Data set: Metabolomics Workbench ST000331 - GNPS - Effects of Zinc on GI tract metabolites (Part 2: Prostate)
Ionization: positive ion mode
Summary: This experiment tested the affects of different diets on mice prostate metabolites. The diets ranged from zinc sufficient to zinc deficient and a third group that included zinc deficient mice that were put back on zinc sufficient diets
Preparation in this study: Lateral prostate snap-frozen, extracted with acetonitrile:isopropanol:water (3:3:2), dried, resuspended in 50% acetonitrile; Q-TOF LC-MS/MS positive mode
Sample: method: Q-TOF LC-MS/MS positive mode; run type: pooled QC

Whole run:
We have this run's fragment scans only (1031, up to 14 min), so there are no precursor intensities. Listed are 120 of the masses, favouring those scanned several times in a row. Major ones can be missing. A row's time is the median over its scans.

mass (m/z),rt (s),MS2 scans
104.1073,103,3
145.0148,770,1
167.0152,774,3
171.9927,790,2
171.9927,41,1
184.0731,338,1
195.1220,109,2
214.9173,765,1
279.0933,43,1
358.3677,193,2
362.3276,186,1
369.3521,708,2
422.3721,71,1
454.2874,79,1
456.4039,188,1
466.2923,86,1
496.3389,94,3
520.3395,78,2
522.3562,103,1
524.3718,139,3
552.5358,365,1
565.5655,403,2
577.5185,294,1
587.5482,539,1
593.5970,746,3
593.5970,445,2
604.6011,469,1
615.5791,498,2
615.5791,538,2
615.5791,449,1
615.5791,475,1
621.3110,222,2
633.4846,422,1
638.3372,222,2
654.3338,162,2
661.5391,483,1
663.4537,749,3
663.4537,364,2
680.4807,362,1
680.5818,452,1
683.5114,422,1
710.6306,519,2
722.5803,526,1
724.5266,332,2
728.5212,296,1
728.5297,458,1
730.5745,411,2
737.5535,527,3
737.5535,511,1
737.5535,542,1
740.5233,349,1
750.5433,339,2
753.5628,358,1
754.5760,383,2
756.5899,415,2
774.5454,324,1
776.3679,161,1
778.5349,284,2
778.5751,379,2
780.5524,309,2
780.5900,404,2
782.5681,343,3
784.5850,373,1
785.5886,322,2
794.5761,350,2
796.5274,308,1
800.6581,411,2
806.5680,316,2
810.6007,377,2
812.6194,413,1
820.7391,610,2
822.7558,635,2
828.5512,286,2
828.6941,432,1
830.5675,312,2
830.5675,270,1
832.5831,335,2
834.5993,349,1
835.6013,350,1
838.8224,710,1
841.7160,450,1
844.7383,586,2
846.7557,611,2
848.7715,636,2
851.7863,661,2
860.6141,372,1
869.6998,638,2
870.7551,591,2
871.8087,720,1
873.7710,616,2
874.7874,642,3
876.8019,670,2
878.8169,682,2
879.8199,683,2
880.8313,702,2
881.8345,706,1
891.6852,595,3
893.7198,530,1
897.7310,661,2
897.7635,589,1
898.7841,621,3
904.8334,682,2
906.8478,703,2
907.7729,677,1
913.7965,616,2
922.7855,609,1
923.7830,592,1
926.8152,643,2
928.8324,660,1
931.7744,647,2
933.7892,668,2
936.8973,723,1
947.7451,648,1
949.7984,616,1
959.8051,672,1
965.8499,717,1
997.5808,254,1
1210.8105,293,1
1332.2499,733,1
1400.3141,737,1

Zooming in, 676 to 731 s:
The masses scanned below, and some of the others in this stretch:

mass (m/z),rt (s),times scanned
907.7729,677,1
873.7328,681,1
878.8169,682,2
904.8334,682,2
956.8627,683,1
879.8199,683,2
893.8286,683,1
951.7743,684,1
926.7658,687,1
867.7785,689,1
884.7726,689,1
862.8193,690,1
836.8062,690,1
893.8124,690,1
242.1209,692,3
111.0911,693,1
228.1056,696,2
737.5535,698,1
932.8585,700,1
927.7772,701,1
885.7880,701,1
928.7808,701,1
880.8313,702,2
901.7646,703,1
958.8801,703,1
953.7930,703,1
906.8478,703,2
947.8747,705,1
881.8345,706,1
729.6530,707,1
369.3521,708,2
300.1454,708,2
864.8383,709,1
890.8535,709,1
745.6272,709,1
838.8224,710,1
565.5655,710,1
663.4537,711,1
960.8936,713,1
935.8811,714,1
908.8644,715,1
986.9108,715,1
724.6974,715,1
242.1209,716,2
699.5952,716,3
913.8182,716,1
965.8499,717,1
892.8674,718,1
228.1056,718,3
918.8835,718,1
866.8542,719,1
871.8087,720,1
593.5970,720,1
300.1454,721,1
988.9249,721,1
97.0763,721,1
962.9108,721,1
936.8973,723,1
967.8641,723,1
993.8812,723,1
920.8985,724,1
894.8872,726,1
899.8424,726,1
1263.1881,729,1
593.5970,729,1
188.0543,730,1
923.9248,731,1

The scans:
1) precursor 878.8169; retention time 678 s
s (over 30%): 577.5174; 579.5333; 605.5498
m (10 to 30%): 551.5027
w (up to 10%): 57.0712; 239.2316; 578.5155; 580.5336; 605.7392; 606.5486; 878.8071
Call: Fragments: 605.5498 C39H73O4+, 579.5333 C37H71O4+, 578.5155 C36H68NO4+, 577.5174 C37H69O4+, 551.5027 C35H67O4+. [M+NH4]+ of TG 52:1, C55H104O6 (rule-based lipid annotation).

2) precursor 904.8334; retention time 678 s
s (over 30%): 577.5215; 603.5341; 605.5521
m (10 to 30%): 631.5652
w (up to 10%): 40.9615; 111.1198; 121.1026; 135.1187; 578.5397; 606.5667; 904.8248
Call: Level 3: TG 54:2 | C57H106O6 | [M+NH4]+.

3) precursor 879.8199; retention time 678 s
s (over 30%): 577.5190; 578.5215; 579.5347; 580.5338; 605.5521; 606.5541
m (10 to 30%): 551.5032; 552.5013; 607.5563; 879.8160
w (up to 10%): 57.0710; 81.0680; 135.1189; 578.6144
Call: Composition C55H108NO6+; not identified further. The selected precursor is its M+1 isotope peak.

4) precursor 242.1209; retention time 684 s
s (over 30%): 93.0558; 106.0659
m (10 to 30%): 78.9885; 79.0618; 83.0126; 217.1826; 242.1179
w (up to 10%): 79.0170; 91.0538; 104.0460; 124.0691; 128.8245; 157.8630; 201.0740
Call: No confident match or formula.

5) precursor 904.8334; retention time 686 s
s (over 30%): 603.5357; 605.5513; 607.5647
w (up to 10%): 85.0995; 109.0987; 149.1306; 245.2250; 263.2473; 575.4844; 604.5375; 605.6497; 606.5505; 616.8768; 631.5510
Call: Assigned product ions: 605.5513 C39H73O4+, 603.5357 C39H71O4+. triacylglycerol; TG 54:2; C57H106O6; [M+NH4]+.

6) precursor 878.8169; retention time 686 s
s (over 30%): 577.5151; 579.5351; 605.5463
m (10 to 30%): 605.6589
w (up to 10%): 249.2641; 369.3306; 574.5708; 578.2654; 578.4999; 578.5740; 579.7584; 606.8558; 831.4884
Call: Tentative composition C55H108NO6+. A better scan would help confirm this.

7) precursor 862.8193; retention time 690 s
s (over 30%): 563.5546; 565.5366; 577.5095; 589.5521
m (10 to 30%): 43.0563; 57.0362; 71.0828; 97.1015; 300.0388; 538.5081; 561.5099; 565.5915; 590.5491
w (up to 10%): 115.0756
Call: No annotation.

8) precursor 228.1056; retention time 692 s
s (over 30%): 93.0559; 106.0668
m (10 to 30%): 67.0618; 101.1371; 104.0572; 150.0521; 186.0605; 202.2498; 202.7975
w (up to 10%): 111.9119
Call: Tentative composition C11H18NO2S+. This spectrum alone may not be enough to confirm it. Much of the strong signal is not assigned to this ion.

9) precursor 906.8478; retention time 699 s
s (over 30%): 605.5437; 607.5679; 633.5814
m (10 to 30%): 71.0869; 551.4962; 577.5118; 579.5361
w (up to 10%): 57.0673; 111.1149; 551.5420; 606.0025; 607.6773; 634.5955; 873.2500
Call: Tentative: TG 54:1 (C57H108O6, [M+NH4]+).

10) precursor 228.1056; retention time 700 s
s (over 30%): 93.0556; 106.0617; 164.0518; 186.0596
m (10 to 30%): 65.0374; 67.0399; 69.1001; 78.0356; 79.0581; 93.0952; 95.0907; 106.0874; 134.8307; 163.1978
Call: Tentative composition C11H18NO2S+. This spectrum alone may not be enough to confirm it. Much of the strong signal is not assigned to this ion.

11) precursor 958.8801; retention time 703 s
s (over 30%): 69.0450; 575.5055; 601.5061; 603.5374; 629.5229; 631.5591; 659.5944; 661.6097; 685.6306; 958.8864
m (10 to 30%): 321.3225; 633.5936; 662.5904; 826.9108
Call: Tentative composition C61H116NO6+.

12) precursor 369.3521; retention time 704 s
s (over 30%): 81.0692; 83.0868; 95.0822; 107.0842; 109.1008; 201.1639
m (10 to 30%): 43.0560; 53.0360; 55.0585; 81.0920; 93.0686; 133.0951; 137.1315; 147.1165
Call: Tentative composition C27H45+. A better scan would help confirm this.

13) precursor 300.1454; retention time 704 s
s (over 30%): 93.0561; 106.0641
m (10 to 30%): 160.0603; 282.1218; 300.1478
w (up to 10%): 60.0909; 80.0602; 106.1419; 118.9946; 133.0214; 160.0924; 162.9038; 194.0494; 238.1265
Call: Unknown.

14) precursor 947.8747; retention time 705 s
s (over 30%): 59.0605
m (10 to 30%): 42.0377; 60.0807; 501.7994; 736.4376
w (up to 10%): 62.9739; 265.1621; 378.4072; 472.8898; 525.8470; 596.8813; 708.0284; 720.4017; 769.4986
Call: Unassigned.

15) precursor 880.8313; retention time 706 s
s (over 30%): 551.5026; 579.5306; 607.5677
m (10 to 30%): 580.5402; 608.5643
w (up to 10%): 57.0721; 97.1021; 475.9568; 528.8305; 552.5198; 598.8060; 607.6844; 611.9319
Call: Assigned ions: 607.5677 C39H75O4+, 551.5026 C35H67O4+, 97.1021 C7H13+. Tentative composition C55H110NO6+.

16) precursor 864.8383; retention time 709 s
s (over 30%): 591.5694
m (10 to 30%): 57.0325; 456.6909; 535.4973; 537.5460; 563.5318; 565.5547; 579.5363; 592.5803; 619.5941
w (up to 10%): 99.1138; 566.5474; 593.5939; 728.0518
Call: Tentative composition C55H110NO5+.

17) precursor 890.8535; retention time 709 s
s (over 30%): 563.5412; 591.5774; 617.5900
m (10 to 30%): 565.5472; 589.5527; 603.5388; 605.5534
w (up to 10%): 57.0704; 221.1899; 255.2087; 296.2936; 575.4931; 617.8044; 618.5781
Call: Tentative composition C57H112NO5+.

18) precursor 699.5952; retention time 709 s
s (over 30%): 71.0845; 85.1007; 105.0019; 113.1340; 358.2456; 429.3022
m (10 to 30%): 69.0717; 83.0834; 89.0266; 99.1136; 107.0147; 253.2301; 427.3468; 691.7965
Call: Not annotated.

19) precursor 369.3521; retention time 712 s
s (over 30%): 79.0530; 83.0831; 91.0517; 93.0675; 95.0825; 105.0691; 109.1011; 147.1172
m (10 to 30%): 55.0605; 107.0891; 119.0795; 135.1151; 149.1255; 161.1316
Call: Peaks explained: 147.1172 C11H15+, 109.1011 C8H13+, 105.0691 C8H9+. Tentative composition C27H45+. Much of the strong signal is not assigned to this ion.

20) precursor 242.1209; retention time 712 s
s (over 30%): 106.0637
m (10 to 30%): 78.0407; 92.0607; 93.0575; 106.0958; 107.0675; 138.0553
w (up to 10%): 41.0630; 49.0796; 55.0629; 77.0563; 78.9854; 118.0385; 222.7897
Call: Unassigned.

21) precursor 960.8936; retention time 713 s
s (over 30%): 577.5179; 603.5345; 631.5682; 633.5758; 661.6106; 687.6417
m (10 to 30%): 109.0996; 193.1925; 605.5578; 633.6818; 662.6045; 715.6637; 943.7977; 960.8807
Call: No confident match or formula.

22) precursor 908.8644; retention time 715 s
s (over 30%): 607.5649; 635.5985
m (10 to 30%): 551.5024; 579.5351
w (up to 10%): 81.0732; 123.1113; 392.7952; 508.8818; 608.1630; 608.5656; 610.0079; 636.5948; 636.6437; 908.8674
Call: triacylglycerol; TG 54:0; C57H110O6; [M+NH4]+.

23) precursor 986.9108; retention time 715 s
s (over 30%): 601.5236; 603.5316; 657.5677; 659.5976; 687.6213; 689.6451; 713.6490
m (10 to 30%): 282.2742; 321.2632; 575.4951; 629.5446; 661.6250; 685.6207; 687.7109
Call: Level 4: C63H120NO6+.

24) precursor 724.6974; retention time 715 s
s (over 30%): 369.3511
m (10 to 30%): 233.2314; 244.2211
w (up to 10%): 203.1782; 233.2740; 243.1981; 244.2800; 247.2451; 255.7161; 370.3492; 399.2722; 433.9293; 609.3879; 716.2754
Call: Lipid: CE 22:1 (C49H86O2, [M+NH4]+).

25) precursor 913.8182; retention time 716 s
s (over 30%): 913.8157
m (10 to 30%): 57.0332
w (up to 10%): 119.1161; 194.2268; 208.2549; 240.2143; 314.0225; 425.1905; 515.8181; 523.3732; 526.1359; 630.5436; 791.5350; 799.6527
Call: Appears at about the same time as scan 22, and the two masses fit one molecule, C57H110O6, as [M+NH4]+ there and [M+Na]+ here. So this ion is probably C57H110NaO6+.

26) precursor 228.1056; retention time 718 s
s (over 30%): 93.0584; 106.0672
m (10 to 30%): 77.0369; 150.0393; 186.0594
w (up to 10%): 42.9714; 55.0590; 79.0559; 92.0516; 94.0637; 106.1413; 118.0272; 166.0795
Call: Tentative composition C11H18NO2S+. This spectrum alone may not be enough to confirm it.

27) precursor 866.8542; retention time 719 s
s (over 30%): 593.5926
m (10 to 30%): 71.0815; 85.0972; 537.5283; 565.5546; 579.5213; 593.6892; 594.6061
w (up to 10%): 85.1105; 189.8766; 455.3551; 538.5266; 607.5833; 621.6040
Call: Tentative composition C55H112NO5+.

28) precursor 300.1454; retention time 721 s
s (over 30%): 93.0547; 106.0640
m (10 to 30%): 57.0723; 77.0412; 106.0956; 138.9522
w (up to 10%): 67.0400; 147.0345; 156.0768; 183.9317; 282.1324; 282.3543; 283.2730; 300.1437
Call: Unassigned.

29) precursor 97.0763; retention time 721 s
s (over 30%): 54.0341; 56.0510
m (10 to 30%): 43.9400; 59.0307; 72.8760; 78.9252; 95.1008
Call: Tentative composition C5H9N2+. Much of the strong signal is not assigned to this ion.

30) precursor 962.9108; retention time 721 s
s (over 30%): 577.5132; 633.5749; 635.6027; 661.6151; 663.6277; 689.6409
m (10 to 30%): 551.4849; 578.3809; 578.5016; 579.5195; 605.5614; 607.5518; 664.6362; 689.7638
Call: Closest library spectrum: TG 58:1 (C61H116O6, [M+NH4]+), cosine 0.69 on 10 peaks; too weak to name it.

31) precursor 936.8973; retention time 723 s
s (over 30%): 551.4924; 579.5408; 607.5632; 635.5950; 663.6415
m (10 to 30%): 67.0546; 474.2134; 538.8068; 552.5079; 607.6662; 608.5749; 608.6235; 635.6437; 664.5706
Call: Composition C59H118NO6+; not identified further.

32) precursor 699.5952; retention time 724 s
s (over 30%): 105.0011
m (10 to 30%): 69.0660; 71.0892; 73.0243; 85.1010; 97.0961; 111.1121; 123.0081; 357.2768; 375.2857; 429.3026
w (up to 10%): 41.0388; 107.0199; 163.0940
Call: No annotation.

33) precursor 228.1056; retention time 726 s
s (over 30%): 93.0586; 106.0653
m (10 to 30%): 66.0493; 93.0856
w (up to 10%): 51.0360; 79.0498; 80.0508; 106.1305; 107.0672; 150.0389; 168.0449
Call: Tentative composition C11H18NO2S+. This spectrum alone may not be enough to confirm it.

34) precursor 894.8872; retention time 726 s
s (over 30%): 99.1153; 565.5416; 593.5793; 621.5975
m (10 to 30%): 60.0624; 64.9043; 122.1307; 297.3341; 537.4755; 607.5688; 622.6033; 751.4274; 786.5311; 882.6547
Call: Tentative composition C57H116NO5+. Much of the strong signal is not assigned to this ion.

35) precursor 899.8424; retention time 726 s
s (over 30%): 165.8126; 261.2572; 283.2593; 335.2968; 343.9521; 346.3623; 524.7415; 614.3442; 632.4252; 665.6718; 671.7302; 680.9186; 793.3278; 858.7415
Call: Tentative composition C57H112NaO5+. Another ion of the same compound would help confirm this.

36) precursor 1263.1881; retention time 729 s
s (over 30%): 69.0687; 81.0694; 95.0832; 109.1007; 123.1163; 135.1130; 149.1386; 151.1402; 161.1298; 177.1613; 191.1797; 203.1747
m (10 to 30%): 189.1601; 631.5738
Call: Not annotated.

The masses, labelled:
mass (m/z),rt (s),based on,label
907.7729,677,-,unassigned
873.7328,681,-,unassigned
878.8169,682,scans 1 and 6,"TG 52:1, C55H104O6 [M+NH4]+"
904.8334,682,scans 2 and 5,"TG 54:2, C57H106O6 [M+NH4]+"
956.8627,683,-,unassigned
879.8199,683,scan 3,perhaps an isotope peak of C55H108NO6+
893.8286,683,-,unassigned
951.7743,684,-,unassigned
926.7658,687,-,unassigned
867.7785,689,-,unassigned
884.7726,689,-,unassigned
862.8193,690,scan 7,unassigned
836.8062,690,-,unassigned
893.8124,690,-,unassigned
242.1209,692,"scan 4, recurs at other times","unassigned (perhaps background, or a peak's tail)"
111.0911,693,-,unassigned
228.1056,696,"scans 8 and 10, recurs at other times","tentatively C11H18NO2S+ (the spectrum may be mixed) (perhaps background, or a peak's tail)"
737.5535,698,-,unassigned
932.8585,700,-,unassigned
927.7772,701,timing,probably [M+K]+ of the molecule that gives 906.8478 (tentatively TG 54:1 or an isomer)
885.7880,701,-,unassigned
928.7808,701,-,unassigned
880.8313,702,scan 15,tentatively C55H110NO6+
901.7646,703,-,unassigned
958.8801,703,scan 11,tentatively C61H116NO6+
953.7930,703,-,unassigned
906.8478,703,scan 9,"tentatively TG 54:1 or an isomer, C57H108O6 [M+NH4]+"
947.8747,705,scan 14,unassigned
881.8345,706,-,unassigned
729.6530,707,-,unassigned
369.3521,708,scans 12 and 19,tentatively C27H45+
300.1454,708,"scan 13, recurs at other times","unassigned (perhaps background, or a peak's tail)"
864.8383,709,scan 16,tentatively C55H110NO5+
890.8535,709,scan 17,tentatively C57H112NO5+
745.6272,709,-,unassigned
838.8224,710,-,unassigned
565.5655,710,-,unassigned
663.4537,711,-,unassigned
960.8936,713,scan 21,unassigned
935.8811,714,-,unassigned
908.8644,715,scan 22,"TG 54:0, C57H110O6 [M+NH4]+"
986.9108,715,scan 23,C63H120NO6+
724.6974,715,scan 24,"CE 22:1, C49H86O2 [M+NH4]+"
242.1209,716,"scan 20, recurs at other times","unassigned (perhaps background, or a peak's tail)"
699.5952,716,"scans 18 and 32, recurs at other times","unassigned (perhaps background, or a peak's tail)"
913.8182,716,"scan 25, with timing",probably [M+Na]+ of the molecule that gives 908.8644 (TG 54:0)
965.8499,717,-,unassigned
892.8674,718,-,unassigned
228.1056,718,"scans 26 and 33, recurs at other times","tentatively C11H18NO2S+ (perhaps background, or a peak's tail)"
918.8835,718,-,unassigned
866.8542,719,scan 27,tentatively C55H112NO5+
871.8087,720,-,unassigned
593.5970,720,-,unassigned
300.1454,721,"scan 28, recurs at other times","unassigned (perhaps background, or a peak's tail)"
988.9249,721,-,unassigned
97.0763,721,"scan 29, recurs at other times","tentatively C5H9N2+ (the spectrum may be mixed) (perhaps background, or a peak's tail)"
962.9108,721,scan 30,unassigned
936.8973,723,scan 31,probably C59H118NO6+
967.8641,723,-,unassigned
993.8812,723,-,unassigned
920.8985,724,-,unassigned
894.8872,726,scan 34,tentatively C57H116NO5+ (the spectrum may be mixed)
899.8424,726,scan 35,tentatively C57H112NaO5+
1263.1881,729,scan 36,unassigned
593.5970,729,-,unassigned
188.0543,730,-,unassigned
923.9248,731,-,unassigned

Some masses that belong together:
- At 703 s, 2 masses probably come from one molecule, tentatively TG 54:1 or an isomer (C57H108O6): 906.8478 [M+NH4]+ and 927.7772 [M+K]+.
- At 715 s, 2 masses probably come from one molecule, TG 54:0 (C57H110O6): 908.8644 [M+NH4]+ and 913.8182 [M+Na]+.